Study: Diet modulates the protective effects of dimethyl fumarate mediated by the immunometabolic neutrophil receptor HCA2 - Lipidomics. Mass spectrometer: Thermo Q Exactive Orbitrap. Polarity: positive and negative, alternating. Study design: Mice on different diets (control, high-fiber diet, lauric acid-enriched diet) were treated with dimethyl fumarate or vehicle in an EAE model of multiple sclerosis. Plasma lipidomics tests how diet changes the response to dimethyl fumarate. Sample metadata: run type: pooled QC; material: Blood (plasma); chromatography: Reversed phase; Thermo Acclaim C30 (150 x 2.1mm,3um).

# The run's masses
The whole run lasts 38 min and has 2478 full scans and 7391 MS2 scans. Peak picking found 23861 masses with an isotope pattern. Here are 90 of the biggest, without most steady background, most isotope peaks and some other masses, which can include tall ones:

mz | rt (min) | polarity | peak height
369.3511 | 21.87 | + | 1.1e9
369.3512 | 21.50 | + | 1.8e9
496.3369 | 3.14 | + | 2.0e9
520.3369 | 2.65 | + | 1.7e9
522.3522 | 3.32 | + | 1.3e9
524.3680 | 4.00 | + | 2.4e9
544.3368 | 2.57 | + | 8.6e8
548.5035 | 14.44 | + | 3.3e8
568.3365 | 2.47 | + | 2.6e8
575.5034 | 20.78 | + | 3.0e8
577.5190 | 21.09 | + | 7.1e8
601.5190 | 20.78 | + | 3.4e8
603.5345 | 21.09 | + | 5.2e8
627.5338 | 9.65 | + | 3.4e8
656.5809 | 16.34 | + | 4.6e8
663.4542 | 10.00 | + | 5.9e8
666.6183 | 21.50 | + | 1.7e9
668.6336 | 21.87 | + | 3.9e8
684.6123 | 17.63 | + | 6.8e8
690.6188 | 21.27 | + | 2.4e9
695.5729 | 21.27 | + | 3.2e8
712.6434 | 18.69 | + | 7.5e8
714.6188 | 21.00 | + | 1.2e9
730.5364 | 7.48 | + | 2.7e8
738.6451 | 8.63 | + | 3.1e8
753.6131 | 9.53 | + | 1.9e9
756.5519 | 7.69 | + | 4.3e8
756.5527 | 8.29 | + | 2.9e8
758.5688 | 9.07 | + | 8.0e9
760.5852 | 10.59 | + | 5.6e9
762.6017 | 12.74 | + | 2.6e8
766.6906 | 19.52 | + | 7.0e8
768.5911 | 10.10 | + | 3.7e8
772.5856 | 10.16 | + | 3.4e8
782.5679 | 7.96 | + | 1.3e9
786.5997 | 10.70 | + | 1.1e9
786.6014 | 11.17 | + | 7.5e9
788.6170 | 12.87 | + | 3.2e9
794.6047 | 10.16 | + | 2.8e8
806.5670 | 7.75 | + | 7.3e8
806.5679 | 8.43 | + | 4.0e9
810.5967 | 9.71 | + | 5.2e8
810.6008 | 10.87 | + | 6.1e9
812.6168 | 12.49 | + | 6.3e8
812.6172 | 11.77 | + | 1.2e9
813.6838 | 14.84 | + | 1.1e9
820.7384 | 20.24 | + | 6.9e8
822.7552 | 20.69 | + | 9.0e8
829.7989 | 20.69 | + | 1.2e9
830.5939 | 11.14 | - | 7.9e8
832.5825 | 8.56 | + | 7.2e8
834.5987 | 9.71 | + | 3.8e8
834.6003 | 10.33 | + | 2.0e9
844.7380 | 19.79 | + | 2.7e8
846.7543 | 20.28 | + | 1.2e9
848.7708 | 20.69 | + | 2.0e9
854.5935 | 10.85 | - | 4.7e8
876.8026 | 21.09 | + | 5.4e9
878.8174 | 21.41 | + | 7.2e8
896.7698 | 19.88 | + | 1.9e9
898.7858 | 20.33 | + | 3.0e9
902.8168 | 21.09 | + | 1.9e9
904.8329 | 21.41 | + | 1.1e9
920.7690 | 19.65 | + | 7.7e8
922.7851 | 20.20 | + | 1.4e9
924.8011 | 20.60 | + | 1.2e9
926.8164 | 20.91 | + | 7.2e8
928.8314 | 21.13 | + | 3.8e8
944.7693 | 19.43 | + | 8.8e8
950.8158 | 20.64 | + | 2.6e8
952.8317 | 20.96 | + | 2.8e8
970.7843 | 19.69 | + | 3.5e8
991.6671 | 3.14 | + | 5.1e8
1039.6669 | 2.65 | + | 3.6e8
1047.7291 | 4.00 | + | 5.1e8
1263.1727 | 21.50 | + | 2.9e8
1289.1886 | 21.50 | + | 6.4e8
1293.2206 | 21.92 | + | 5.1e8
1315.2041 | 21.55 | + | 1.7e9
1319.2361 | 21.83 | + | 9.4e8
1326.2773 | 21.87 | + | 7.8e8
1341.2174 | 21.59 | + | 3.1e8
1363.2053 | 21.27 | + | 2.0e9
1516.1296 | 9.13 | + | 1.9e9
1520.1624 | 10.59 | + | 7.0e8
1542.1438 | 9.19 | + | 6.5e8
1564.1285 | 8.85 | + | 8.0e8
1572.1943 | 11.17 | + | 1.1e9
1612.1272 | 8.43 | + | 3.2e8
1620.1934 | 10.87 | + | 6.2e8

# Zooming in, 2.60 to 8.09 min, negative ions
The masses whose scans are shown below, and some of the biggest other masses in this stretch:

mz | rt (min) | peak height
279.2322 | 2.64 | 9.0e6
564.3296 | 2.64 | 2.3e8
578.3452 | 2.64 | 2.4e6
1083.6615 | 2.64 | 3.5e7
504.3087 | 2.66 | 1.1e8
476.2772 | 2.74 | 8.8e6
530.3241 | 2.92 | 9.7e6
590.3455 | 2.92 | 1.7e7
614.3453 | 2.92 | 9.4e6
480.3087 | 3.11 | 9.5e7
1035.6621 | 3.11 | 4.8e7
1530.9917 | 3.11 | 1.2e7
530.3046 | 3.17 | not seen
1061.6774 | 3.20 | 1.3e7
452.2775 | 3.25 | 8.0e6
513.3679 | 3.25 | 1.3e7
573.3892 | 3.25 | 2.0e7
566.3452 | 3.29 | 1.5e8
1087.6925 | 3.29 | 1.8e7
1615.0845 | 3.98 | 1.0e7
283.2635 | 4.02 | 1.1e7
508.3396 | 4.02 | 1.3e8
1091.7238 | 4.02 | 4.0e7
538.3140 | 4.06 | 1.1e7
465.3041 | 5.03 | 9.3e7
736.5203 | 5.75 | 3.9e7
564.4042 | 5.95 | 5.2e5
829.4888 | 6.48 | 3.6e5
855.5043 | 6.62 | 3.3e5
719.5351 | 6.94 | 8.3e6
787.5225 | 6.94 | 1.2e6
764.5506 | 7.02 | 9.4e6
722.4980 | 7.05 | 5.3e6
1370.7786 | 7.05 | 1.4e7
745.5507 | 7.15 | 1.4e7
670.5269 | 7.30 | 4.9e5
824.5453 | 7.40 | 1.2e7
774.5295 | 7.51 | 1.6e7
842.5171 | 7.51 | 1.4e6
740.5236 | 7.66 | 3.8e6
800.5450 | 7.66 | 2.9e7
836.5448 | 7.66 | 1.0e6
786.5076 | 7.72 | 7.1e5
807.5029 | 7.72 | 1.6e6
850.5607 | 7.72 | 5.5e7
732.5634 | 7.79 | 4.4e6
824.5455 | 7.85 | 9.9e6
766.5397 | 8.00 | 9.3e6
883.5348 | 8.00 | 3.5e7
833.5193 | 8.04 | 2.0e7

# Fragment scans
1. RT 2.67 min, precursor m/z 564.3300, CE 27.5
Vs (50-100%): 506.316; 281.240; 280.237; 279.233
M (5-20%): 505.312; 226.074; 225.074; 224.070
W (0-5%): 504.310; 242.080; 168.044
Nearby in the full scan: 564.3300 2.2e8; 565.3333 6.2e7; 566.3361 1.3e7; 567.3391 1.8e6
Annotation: LPC 18:2, C26H50NO7P, [M+HCOO]-; lysophosphatidylcholine by its class-specific fragments. Double-bond position and branching are not determined.
Annotated peaks: 279.233: C18H31O2-; 226.074: C10H12NO5-; 224.070: C7H15NO5P-

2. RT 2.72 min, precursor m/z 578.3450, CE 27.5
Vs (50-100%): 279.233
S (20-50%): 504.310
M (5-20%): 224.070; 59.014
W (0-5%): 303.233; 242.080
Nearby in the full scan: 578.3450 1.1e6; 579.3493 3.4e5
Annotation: Probably LPC 18:2, C26H50NO7P, as [M+CH3COO]-.
Annotated peaks: 504.310: C25H47NO7P- loss of C3H6O2; 279.233: C18H31O2-; 224.070: C7H15NO5P-; 59.014: C2H3O2-

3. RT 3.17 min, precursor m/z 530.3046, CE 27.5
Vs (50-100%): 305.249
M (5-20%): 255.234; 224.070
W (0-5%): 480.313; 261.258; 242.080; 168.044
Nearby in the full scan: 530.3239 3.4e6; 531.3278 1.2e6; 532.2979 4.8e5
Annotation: Probably LPC 16:0, C24H50NO7P, as [M+Cl]-.
Annotated peaks: 255.234: C16H31O2-

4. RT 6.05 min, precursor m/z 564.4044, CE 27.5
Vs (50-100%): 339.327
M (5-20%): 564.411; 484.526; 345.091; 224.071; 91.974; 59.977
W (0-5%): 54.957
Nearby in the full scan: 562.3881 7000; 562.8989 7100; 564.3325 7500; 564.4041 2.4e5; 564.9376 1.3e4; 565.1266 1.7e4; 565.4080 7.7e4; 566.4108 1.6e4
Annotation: Candidate ion formulas, none certain: C29H59NO7P- 0.64.

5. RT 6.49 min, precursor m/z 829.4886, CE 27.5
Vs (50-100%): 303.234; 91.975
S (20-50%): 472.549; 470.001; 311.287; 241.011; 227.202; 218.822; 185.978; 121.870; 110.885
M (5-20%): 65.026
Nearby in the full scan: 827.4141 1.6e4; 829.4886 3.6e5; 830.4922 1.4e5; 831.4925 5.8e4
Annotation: [M-H]- of PI 14:0_20:4, C43H75O13P (rule-based lipid annotation).
Annotated peaks: 303.234: C20H31O2-; 241.011: C6H10O8P-; 227.202: C14H27O2-

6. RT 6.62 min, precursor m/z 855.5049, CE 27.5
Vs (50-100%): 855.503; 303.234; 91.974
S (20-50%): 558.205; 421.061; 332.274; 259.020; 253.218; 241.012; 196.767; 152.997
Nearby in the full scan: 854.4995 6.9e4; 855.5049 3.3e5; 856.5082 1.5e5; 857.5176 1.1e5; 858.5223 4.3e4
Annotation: Level 3: PI 16:1_20:4 | C45H77O13P | [M-H]-.
Annotated peaks: 855.503: C45H76O13P- (precursor); 303.234: C20H31O2-; 253.218: C16H29O2-; 241.012: C6H10O8P-; 152.997: C3H6O5P-

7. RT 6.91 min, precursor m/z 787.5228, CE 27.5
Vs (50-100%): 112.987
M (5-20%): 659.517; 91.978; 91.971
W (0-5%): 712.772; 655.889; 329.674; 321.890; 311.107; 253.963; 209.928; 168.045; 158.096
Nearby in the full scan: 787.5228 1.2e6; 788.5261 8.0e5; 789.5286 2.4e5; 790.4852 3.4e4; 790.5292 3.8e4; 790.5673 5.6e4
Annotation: Ion formula C39H77N2NaO10P-; adduct and structure open. This ion alone may not settle the call.

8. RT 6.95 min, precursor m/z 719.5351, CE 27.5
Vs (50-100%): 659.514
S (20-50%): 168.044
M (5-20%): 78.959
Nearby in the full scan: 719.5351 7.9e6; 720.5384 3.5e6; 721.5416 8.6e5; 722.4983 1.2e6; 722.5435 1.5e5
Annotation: Probably SM 32:1;O2, C37H75N2O6P, as [M+HCOO]-.
Annotated peaks: 659.514: C36H72N2O6P- loss of C2H4O2; 168.044: C4H11NO4P-; 78.959: O3P-

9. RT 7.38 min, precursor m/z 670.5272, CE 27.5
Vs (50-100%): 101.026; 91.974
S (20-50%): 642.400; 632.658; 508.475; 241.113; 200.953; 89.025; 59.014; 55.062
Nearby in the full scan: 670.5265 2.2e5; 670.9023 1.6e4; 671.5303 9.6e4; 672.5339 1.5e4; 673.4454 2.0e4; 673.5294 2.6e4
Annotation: Tentative composition C38H72NO8-. Class: Sphingolipids.
Annotated peaks: 508.475: C32H62NO3- loss of C6H10O5; 101.026: C4H5O3-; 89.025: C3H5O3-; 59.014: C2H3O2-

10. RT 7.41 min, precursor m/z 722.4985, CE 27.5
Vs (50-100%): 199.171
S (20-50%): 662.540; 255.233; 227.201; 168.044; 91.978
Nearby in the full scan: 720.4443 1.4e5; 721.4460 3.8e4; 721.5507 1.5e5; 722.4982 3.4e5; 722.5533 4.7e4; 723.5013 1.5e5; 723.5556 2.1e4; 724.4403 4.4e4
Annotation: Likely formula C36H72NO8P ([M+HCOO]-, ion C37H73NO10P-).
Annotated peaks: 255.233: C16H31O2-; 227.201: C14H27O2-; 199.171: C12H23O2-; 168.044: C4H11NO4P-

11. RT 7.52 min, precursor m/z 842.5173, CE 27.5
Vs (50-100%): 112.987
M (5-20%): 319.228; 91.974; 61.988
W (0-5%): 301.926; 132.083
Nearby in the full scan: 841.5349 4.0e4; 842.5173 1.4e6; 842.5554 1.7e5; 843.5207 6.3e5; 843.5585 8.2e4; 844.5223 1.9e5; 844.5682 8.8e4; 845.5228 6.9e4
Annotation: Ion formula C42H78NNaO12P-; adduct and structure open. This ion alone may not settle the call.
Annotated peaks: 132.083: C9H10N-

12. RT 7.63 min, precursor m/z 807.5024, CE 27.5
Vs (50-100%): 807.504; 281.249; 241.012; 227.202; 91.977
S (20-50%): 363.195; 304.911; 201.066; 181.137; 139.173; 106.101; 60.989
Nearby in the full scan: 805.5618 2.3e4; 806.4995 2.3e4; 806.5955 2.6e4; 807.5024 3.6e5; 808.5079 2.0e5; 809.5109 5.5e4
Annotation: The fragments point to phosphatidylinositol: PI 14:0_18:1, C41H77O13P, [M-H]-.
Annotated peaks: 807.504: C41H76O13P- (precursor); 363.195: C17H32O6P-; 281.249: C18H33O2-; 241.012: C6H10O8P-; 227.202: C14H27O2-

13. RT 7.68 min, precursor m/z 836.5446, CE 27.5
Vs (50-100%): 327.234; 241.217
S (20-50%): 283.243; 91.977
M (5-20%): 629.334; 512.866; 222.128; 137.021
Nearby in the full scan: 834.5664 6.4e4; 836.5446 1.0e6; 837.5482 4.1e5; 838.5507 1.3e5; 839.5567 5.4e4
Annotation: Ion formula C46H79NO10P-; adduct and structure open.
Annotated peaks: 283.243: C21H31-; 241.217: C15H29O2-

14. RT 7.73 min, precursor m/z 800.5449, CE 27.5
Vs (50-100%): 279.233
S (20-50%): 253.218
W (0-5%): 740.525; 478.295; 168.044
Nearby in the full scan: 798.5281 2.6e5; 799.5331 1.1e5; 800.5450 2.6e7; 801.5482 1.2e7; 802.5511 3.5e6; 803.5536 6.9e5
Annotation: The fragments point to phosphatidylcholine: PC 16:1_18:2, C42H78NO8P, [M+HCOO]-. Chain lengths come from the fragments; sn-positions and double-bond positions are open.
Annotated peaks: 740.525: C41H75NO8P- loss of C2H4O2; 478.295: C23H45NO7P-; 279.233: C18H31O2-; 253.218: C16H29O2-

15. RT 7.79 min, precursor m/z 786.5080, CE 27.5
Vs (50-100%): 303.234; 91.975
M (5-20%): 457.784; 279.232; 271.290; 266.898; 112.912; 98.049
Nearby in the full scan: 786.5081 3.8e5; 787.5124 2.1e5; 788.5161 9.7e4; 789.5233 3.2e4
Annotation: Likely formula C45H74NO8P ([M-H]-, ion C45H73NO8P-).
Annotated peaks: 303.234: C20H31O2-; 279.232: C18H31O2-

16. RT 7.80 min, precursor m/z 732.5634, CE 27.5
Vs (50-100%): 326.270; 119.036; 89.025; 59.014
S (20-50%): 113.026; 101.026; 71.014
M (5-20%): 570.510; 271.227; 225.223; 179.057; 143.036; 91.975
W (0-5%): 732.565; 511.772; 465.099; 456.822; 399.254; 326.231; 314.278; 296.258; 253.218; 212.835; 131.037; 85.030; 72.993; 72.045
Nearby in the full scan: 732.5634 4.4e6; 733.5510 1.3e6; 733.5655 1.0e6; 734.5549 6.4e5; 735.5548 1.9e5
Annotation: Lipid HexCer 34:0;O4 (C40H79NO10, [M-H]-); chains and positions are not fixed.
Annotated peaks: 732.565: C40H78NO10- (precursor); 570.510: C34H68NO5- loss of C6H10O5; 326.270: C19H36NO3-; 271.227: C16H31O3-; 225.223: C15H29O-; 179.057: C6H11O6-; 143.036: C6H7O4-; 119.036: C4H7O4-; 113.026: C5H5O3-; 101.026: C4H5O3-; 89.025: C3H5O3-; 71.014: C3H3O2-; 59.014: C2H3O2-

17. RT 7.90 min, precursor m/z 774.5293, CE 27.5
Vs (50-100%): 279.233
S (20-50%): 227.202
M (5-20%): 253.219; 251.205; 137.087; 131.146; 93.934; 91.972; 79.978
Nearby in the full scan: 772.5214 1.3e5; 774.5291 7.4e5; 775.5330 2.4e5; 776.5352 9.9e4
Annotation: Likely formula C40H76NO8P ([M+HCOO]-, ion C41H77NO10P-).
Annotated peaks: 279.233: C18H31O2-; 253.219: C16H29O2-; 251.205: C16H27O2-; 227.202: C14H27O2-

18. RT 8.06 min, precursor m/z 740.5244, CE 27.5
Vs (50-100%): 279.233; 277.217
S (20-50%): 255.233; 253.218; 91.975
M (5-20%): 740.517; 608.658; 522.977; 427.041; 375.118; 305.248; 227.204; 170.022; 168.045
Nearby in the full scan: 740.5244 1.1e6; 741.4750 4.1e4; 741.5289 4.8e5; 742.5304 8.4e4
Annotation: Likely formula C41H76NO8P ([M-H]-, ion C41H75NO8P-).
Annotated peaks: 740.517: C41H75NO8P- (precursor); 305.248: C20H33O2-; 279.233: C18H31O2-; 277.217: C18H29O2-; 255.233: C16H31O2-; 253.218: C16H29O2-; 227.204: C14H27O2-; 170.022: C3H9NO5P-
Ranked candidates for C41H76NO8P [M-H]-: CCCCCC=CCC=CCCCCCCCC(=O)OCC(COP(=O)(O)OCCN(C)C)OC(=O)CCCCCCCC=CCCCCCC (0.13); CCCCCC=CCC=CCCCCCCCC(=O)OC(COC(=O)CCCCCCCC=CCCCCCC)COP(=O)(O)OCCN(C)C (0.05); something else (0.82)

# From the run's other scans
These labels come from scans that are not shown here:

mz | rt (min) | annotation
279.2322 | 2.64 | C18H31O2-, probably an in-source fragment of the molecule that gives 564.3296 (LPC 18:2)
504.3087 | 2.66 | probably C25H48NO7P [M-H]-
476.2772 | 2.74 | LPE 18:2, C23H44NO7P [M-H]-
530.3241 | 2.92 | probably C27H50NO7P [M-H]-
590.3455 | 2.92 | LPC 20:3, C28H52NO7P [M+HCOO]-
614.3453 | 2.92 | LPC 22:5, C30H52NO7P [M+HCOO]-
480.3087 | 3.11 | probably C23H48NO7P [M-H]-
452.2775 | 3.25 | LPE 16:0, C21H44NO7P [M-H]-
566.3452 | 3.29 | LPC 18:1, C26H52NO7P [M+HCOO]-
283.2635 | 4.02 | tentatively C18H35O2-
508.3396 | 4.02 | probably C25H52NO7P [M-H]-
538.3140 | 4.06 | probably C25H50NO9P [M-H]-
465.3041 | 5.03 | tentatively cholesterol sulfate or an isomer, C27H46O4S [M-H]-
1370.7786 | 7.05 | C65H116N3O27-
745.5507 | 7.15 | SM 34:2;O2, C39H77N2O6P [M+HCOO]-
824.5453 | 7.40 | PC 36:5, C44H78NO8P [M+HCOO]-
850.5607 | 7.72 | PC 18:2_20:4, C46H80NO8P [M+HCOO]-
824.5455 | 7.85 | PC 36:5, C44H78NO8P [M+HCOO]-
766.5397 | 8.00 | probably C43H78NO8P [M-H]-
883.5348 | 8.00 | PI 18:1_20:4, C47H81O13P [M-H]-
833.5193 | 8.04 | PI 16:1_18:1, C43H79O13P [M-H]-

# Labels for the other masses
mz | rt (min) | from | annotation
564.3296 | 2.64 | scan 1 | LPC 18:2, C26H50NO7P [M+HCOO]-
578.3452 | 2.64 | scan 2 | likely LPC 18:2, C26H50NO7P [M+CH3COO]-
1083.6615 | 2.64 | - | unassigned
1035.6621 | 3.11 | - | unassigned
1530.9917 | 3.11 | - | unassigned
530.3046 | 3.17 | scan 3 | likely LPC 16:0, C24H50NO7P [M+Cl]- (not in the survey scan, so doubtful)
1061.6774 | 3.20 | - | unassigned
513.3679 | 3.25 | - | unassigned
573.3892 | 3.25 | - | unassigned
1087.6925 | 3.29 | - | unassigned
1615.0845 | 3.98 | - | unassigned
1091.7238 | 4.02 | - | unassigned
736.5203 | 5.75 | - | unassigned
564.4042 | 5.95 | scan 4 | unassigned
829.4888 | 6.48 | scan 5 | PI 14:0_20:4, C43H75O13P [M-H]-
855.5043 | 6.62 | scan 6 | PI 16:1_20:4, C45H77O13P [M-H]-
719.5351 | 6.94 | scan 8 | likely SM 32:1;O2, C37H75N2O6P [M+HCOO]-
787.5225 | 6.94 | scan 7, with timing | probably [M+HCOO+HCOONa]- of the molecule that gives 719.5351 (likely SM 32:1;O2)
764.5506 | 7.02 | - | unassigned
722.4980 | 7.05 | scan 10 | probably C36H72NO8P [M+HCOO]-
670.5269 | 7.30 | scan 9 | tentatively C38H72NO8-
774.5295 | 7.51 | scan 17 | probably C40H76NO8P [M+HCOO]-
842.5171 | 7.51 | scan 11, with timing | probably [M+HCOO+HCOONa]- of the molecule that gives 774.5295 (C40H76NO8P)
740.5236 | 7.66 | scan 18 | probably C41H76NO8P [M-H]-
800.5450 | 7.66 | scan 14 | PC 16:1_18:2, C42H78NO8P [M+HCOO]-
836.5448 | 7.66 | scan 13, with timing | C46H79NO10P-, though it may just be [M-H+CH3COONa]- of the molecule that gives 800.5450 (PC 16:1_18:2)
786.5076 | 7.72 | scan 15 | probably C45H74NO8P [M-H]-
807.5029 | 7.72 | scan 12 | PI 14:0_18:1, C41H77O13P [M-H]-
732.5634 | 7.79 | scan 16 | HexCer 34:0;O4, C40H79NO10 [M-H]-

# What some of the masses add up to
- At 2.64 min, 2 masses probably come from one molecule, LPC 18:2 (C26H50NO7P): 564.3296 [M+HCOO]- and 279.2322 fragment.
- At 6.94 min, 2 masses probably come from one molecule, likely SM 32:1;O2 (C37H75N2O6P): 719.5351 [M+HCOO]- and 787.5225 [M+HCOO+HCOONa]-.
- At 7.51 min, 2 masses probably come from one molecule, C40H76NO8P: 774.5295 [M+HCOO]- and 842.5171 [M+HCOO+HCOONa]-.